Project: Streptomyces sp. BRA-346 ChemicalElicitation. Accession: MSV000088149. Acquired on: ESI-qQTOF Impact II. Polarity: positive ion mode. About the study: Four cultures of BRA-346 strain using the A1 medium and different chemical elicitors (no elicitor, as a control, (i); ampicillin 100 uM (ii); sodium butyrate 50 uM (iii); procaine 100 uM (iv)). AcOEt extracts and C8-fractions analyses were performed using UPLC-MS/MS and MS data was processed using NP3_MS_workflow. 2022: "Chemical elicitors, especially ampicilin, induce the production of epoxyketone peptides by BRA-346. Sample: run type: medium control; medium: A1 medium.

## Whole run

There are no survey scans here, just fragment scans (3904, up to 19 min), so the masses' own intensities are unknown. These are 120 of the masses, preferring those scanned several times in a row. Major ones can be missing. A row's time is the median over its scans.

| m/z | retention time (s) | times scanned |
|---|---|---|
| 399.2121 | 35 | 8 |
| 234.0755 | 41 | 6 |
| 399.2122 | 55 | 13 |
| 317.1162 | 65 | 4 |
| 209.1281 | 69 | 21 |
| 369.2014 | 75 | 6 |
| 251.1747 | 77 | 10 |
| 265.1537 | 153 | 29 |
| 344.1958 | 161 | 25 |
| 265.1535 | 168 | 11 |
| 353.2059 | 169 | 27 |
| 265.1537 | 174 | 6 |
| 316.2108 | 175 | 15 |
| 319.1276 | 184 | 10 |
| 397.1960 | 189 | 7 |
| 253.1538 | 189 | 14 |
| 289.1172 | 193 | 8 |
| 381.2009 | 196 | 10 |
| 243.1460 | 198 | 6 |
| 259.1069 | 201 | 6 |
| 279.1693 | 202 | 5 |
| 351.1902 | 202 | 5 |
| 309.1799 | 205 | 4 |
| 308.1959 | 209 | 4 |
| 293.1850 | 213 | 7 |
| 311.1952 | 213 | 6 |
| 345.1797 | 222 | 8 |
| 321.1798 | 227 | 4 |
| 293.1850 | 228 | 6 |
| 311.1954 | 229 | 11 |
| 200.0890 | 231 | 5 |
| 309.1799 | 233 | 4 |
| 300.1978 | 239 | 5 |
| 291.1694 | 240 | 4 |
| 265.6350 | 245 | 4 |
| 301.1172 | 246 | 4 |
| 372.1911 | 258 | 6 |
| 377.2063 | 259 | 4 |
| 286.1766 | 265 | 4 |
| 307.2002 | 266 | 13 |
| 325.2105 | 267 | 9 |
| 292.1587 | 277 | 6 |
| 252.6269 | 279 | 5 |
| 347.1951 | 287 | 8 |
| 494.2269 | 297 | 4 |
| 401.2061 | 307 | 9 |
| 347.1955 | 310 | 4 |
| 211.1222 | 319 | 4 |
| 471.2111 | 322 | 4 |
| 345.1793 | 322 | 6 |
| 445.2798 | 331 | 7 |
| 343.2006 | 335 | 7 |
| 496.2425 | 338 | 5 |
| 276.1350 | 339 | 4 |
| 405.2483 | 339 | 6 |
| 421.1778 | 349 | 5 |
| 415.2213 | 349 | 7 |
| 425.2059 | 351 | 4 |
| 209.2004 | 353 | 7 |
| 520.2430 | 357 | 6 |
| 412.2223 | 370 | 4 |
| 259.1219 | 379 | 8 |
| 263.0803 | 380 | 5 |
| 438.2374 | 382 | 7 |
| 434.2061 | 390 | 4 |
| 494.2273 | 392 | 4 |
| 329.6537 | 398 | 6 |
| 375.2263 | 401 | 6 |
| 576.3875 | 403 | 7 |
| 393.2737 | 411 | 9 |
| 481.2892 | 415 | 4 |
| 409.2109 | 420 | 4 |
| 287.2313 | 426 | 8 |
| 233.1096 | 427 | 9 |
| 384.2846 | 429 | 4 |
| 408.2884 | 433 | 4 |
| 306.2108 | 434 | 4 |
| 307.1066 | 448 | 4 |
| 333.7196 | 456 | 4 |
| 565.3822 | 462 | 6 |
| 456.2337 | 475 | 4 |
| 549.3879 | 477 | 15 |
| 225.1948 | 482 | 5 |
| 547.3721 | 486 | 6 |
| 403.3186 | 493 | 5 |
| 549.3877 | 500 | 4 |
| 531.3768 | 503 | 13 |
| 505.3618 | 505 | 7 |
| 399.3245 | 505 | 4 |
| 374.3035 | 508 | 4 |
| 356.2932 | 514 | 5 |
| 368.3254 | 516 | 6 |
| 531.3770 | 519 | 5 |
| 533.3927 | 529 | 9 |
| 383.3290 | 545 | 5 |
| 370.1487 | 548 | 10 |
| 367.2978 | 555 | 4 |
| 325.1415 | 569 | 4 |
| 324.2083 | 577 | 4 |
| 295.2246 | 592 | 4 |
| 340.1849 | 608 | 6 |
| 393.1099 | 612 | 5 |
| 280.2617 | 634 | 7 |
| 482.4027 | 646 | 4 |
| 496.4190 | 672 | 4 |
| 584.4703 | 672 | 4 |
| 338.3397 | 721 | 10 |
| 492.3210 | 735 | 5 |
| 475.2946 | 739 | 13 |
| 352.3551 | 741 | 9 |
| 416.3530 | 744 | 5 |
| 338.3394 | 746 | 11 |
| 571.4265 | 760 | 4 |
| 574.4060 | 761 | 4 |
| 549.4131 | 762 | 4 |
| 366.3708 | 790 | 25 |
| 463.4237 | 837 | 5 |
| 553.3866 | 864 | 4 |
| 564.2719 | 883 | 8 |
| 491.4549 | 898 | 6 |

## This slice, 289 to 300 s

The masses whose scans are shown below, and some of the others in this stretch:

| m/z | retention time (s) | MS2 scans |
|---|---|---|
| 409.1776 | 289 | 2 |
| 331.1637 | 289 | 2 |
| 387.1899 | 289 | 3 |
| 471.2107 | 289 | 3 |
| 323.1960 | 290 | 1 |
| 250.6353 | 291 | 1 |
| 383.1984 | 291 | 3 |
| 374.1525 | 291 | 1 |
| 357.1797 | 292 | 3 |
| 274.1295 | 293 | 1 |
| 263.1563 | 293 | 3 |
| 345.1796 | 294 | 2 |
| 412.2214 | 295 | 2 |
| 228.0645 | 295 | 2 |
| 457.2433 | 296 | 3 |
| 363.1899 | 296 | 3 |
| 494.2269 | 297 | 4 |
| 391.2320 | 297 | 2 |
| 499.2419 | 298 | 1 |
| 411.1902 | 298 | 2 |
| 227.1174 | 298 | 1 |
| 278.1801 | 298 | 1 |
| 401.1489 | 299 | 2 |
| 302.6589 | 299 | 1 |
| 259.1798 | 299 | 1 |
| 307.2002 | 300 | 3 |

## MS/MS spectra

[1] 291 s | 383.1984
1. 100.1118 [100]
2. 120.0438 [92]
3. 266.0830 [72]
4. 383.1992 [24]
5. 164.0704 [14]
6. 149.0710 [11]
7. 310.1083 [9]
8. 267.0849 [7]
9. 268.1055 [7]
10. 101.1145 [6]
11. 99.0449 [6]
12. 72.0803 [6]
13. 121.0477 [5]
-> Small ions: 100.1118 C6H14N+, 72.0803 C4H10N+. Tentative formulas, best first: C19H31N2O4S+ 0.18.

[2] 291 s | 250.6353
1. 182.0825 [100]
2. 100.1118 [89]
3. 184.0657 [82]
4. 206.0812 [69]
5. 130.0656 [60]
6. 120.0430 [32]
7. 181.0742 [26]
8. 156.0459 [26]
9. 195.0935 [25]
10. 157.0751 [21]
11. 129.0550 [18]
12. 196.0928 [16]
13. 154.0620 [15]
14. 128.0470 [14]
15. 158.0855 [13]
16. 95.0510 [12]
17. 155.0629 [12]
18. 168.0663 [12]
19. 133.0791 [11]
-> No annotation.

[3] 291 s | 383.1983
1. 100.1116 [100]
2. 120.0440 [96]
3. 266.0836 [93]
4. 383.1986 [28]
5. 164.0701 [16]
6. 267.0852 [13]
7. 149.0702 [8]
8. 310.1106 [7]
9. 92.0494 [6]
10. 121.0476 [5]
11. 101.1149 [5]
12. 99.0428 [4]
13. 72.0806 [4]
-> Small ions: 100.1116 C6H14N+, 92.0494 C6H6N+. Tentative formulas, best first: C19H31N2O4S+ 0.23.

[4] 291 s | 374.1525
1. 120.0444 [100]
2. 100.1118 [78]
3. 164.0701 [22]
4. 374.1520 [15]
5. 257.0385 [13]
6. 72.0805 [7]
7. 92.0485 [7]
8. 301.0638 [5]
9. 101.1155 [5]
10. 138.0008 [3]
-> Small ions: 100.1118 C6H14N+, 92.0485 C6H6N+, 72.0805 C4H10N+. Tentative formulas, best first: C15H24N3O8+ 0.14.

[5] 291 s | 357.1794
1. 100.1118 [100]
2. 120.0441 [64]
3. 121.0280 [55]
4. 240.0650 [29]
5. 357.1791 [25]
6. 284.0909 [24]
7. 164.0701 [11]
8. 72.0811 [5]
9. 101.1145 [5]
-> [M+H]+ of C20H24N2O4; a weak lead is 2-(diethylamino)ethyl 4-[(2-hydroxybenzoyl)amino]benzoate, CCN(CC)CCOC(=O)c1ccc(NC(=O)c2ccccc2O)cc1 or something close to it.
Ranked candidates for C20H24N2O4 [M+H]+: 2-(diethylamino)ethyl 4-[(2-hydroxybenzoyl)amino]benzoate, CCN(CC)CCOC(=O)c1ccc(NC(=O)c2ccccc2O)cc1 0.39; other 0.61
Peak assignments: m/z 72.0811 C4H10N+; m/z 100.1118 C6H14N+; m/z 121.0280 C7H5O2+; m/z 164.0701 C9H10NO2+; m/z 240.0650 C14H10NO3+; m/z 284.0909 C16H14NO4+ (loss of C4H11N); m/z 357.1791 C20H25N2O4+ (precursor)

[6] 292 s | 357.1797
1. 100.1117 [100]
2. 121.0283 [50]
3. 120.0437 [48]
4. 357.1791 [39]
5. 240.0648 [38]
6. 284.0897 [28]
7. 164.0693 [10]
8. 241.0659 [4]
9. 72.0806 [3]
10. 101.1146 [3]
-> [M+H]+ of C20H24N2O4; a weak lead is 2-(diethylamino)ethyl 4-[(2-hydroxybenzoyl)amino]benzoate, CCN(CC)CCOC(=O)c1ccc(NC(=O)c2ccccc2O)cc1 or something close to it.
Ranked candidates for C20H24N2O4 [M+H]+: 2-(diethylamino)ethyl 4-[(2-hydroxybenzoyl)amino]benzoate, CCN(CC)CCOC(=O)c1ccc(NC(=O)c2ccccc2O)cc1 0.39; other 0.61
Peak assignments: m/z 100.1117 C6H14N+; m/z 121.0283 C7H5O2+; m/z 164.0693 C9H10NO2+; m/z 240.0648 C14H10NO3+; m/z 284.0897 C16H14NO4+ (loss of C4H11N); m/z 357.1791 C20H25N2O4+ (precursor)

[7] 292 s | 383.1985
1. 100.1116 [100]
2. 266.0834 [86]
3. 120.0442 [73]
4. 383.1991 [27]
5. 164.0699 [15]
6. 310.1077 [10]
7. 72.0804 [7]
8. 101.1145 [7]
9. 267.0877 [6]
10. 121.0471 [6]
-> Small ions: 100.1116 C6H14N+, 72.0804 C4H10N+. Tentative formulas, best first: C19H31N2O4S+ 0.15.

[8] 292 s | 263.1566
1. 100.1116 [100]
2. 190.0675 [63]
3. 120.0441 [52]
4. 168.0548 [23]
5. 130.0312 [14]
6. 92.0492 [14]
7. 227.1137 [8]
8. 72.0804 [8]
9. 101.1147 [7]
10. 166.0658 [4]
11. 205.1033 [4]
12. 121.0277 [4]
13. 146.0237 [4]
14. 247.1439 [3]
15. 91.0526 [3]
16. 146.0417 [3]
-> Small ions: 100.1116 C6H14N+, 92.0492 C6H6N+, 72.0804 C4H10N+.

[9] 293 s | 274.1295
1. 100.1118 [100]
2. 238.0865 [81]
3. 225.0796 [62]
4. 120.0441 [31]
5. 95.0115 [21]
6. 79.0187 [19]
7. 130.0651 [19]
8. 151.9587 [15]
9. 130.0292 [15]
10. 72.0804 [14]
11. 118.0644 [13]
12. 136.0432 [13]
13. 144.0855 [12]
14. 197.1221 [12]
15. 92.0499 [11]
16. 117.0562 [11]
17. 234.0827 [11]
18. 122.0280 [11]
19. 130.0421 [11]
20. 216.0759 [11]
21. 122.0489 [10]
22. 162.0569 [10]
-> Small ions: 130.0651 C9H8N+, 118.0644 C8H8N+, 100.1118 C6H14N+, 92.0499 C6H6N+, 79.0187 C5H3O+, 72.0804 C4H10N+. Often a marker: 130.0651 (indole methylene); isomers are possible.

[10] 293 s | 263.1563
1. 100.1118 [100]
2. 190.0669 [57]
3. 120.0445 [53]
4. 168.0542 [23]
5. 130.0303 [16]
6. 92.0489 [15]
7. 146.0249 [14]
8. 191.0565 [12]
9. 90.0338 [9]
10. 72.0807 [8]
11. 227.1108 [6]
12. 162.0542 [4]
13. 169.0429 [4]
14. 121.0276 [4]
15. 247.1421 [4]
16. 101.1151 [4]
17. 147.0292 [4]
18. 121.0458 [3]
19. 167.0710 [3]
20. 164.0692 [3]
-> Small ions: 100.1118 C6H14N+, 92.0489 C6H6N+, 90.0338 C6H4N+, 72.0807 C4H10N+.

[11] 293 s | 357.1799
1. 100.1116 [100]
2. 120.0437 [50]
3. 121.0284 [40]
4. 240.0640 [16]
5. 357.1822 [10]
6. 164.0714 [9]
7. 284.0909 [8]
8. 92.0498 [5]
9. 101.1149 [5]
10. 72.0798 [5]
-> [M+H]+ of C20H24N2O4; a weak lead is 2-(diethylamino)ethyl 4-[(2-hydroxybenzoyl)amino]benzoate, CCN(CC)CCOC(=O)c1ccc(NC(=O)c2ccccc2O)cc1 or something close to it.
Ranked candidates for C20H24N2O4 [M+H]+: 2-(diethylamino)ethyl 4-[(2-hydroxybenzoyl)amino]benzoate, CCN(CC)CCOC(=O)c1ccc(NC(=O)c2ccccc2O)cc1 0.39; other 0.61
Peak assignments: m/z 72.0798 C4H10N+; m/z 92.0498 C6H6N+; m/z 100.1116 C6H14N+; m/z 121.0284 C7H5O2+; m/z 240.0640 C14H10NO3+; m/z 284.0909 C16H14NO4+ (loss of C4H11N); m/z 357.1822 C20H25N2O4+ (precursor)

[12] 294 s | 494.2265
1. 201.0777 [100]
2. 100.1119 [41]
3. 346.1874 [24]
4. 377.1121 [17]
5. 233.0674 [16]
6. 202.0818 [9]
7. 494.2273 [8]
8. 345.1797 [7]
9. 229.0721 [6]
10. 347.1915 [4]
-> Small ions: 100.1119 C6H14N+. Tentative formulas, best first: C27H32N3O6+ 0.15.

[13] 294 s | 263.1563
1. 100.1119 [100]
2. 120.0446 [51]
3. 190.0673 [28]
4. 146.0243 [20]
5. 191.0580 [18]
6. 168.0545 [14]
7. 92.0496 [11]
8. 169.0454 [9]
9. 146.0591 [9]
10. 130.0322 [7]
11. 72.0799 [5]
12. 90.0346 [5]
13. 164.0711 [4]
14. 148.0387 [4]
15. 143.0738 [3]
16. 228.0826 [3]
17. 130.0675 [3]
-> Small ions: 100.1119 C6H14N+, 92.0496 C6H6N+, 72.0799 C4H10N+.

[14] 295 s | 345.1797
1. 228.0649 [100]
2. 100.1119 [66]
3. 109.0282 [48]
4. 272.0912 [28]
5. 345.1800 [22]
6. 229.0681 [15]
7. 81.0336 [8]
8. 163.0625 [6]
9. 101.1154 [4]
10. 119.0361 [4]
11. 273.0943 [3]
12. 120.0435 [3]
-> Likely formula C19H24N2O4 ([M+H]+, ion C19H25N2O4+).
Ranked candidates for C19H24N2O4 [M+H]+: CCN(CC)CCOC(=O)c1ccc(NCc2ccc(C=O)o2)cc1 (in silico) 0.13; CCN(CC)CCOC(=O)c1ccc(NC(=O)c2ccc(C)o2)cc1 0.11; other 0.76
Peak assignments: m/z 81.0336 C5H5O+; m/z 100.1119 C6H14N+; m/z 109.0282 C6H5O2+; m/z 228.0649 C13H10NO3+; m/z 272.0912 C15H14NO4+ (loss of C4H11N); m/z 345.1800 C19H25N2O4+ (precursor)

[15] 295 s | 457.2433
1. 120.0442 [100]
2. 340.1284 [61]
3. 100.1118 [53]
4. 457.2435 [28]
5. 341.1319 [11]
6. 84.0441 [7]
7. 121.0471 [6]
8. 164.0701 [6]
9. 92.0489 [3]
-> Small ions: 100.1118 C6H14N+, 84.0441 C4H6NO+. Tentative formulas, best first: C24H33N4O5+ 0.09.

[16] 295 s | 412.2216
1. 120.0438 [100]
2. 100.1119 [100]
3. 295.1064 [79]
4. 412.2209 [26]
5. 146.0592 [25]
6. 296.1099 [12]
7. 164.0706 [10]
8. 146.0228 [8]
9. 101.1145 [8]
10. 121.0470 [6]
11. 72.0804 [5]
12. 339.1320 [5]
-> Likely formula C23H29N3O4 ([M+H]+, ion C23H30N3O4+).
Ranked candidates for C23H29N3O4 [M+H]+: CCN(CC)CCOC(=O)c1ccc(NC(=O)Cc2ccc(NC(C)=O)cc2)cc1 0.10; other 0.90
Peak assignments: m/z 72.0804 C4H10N+; m/z 100.1119 C6H14N+; m/z 146.0592 C9H8NO+; m/z 164.0706 C9H10NO2+; m/z 295.1064 C17H15N2O3+; m/z 339.1320 C19H19N2O4+ (loss of C4H11N); m/z 412.2209 C23H30N3O4+ (precursor)

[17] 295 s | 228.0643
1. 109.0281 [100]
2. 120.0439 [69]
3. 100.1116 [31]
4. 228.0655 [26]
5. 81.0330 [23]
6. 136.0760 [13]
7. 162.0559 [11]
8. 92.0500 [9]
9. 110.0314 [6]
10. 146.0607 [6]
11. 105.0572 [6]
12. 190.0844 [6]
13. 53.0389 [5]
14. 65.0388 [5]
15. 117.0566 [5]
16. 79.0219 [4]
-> Ion formula C13H10NO3+; adduct and structure open. May be an in-source fragment.
Peak assignments: m/z 53.0389 C4H5+; m/z 65.0388 C5H5+; m/z 81.0330 C5H5O+; m/z 92.0500 C6H6N+; m/z 109.0281 C6H5O2+; m/z 228.0655 C13H10NO3+ (precursor)

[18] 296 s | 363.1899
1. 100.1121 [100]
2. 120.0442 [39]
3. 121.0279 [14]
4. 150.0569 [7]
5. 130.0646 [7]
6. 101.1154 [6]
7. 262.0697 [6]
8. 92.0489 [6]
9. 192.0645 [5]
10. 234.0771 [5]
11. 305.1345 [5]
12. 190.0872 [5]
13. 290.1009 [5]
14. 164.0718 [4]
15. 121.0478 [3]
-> Likely formula C19H26N2O5 ([M+H]+, ion C19H27N2O5+).
Peak assignments: m/z 92.0489 C6H6N+; m/z 100.1121 C6H14N+; m/z 121.0279 C7H5O2+; m/z 130.0646 C9H8N+; m/z 192.0645 C10H10NO3+; m/z 262.0697 C13H12NO5+; m/z 290.1009 C15H16NO5+ (loss of C4H11N); m/z 305.1345 C17H21O5+ (loss of C2H6N2)

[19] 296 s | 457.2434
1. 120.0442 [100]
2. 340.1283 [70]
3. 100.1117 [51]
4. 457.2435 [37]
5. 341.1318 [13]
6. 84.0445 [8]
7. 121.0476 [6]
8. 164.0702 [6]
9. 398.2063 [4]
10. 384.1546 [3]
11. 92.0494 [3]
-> Small ions: 100.1117 C6H14N+, 84.0445 C4H6NO+. Tentative formulas, best first: C24H33N4O5+ 0.09.

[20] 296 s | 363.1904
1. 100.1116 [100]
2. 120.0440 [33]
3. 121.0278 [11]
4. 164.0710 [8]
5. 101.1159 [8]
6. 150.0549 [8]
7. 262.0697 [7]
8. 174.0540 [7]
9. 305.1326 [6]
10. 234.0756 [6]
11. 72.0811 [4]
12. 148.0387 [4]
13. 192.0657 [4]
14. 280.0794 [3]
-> Likely formula C19H26N2O5 ([M+H]+, ion C19H27N2O5+).
Peak assignments: m/z 72.0811 C4H10N+; m/z 100.1116 C6H14N+; m/z 121.0278 C7H5O2+; m/z 150.0549 C8H8NO2+; m/z 164.0710 C9H10NO2+; m/z 174.0540 C10H8NO2+; m/z 234.0756 C12H12NO4+; m/z 262.0697 C13H12NO5+

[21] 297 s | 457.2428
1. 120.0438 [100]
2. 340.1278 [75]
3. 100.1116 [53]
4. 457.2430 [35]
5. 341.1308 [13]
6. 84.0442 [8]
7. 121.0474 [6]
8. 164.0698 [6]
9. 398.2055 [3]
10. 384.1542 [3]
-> Small ions: 100.1116 C6H14N+, 84.0442 C4H6NO+. Tentative formulas, best first: C24H33N4O5+ 0.24.

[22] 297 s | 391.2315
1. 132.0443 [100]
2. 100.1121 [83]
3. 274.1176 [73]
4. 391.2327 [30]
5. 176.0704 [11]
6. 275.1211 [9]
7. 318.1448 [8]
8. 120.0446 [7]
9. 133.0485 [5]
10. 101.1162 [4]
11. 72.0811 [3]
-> Small ions: 100.1121 C6H14N+. Tentative formulas, best first: C20H31N4O4+ 0.16.

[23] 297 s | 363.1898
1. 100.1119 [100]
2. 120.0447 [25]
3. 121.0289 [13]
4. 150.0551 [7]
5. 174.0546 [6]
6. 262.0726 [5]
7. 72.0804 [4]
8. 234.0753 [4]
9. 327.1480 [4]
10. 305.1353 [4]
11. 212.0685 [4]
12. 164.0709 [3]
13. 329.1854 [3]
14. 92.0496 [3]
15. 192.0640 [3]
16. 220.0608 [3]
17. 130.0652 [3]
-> Likely formula C19H26N2O5 ([M+H]+, ion C19H27N2O5+).
Peak assignments: m/z 72.0804 C4H10N+; m/z 100.1119 C6H14N+; m/z 121.0289 C7H5O2+; m/z 150.0551 C8H8NO2+; m/z 174.0546 C10H8NO2+; m/z 234.0753 C12H12NO4+

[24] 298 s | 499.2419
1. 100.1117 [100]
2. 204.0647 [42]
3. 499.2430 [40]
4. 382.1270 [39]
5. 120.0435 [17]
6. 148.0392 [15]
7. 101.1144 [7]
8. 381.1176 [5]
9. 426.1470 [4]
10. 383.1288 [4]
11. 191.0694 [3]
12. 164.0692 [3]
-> Small ions: 100.1117 C6H14N+. Tentative formulas, best first: C27H35N2O7+ 0.10.

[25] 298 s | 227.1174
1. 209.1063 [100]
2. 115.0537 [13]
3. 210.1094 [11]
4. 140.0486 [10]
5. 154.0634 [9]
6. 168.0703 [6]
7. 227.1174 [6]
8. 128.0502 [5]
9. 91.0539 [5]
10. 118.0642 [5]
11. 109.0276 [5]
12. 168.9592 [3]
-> Ion formula C14H15N2O+; adduct and structure open.
Peak assignments: m/z 91.0539 C7H7+; m/z 115.0537 C9H7+; m/z 118.0642 C8H8N+; m/z 140.0486 C10H6N+ (loss of C4H9NO); m/z 154.0634 C11H8N+ (loss of C3H7NO); m/z 209.1063 C14H13N2+ (loss of H2O); m/z 227.1174 C14H15N2O+ (precursor)

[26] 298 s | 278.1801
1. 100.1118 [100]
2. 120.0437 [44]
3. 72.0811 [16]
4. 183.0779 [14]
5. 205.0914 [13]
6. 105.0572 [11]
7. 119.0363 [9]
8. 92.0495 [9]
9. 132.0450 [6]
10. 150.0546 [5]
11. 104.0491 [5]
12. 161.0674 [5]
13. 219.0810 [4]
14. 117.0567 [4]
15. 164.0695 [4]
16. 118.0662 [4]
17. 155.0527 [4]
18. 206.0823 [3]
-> Small ions: 100.1118 C6H14N+, 72.0811 C4H10N+.

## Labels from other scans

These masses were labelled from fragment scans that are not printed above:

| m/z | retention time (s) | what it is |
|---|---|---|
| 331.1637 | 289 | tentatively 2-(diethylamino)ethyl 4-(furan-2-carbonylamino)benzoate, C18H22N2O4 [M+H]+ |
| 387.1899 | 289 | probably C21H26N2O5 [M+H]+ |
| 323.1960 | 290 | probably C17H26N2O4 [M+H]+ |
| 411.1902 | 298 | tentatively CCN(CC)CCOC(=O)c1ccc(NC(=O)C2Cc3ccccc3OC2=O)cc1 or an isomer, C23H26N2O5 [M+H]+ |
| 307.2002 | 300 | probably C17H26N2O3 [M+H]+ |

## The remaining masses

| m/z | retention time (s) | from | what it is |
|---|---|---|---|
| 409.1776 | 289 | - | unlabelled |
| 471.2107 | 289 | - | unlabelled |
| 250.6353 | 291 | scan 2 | unlabelled |
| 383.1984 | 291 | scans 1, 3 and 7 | unlabelled |
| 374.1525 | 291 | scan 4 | unlabelled |
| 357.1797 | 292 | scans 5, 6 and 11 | tentatively 2-(diethylamino)ethyl 4-[(2-hydroxybenzoyl)amino]benzoate or an isomer, C20H24N2O4 [M+H]+ |
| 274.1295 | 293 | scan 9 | unlabelled |
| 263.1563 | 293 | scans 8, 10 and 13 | unlabelled |
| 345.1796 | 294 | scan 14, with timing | probably C19H24N2O4 [M+H]+, though it may just be [M+Na]+ of the molecule that gives 323.1960 (C17H26N2O4) |
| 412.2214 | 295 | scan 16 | probably C23H29N3O4 [M+H]+ |
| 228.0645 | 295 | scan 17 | C13H10NO3+ |
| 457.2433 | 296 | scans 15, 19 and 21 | unlabelled |
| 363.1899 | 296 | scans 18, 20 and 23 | probably C19H26N2O5 [M+H]+ |
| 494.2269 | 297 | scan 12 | unlabelled |
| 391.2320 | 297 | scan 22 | unlabelled |
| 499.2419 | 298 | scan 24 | unlabelled |
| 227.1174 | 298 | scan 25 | C14H15N2O+ |
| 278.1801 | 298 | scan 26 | unlabelled |
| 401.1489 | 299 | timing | probably [M+K]+ of the molecule that gives 363.1899 (C19H26N2O5) |
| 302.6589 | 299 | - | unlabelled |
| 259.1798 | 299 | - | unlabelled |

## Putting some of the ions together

- At 296 s, 2 masses probably come from one molecule, C19H26N2O5: 363.1899 [M+H]+ and 401.1489 [M+K]+.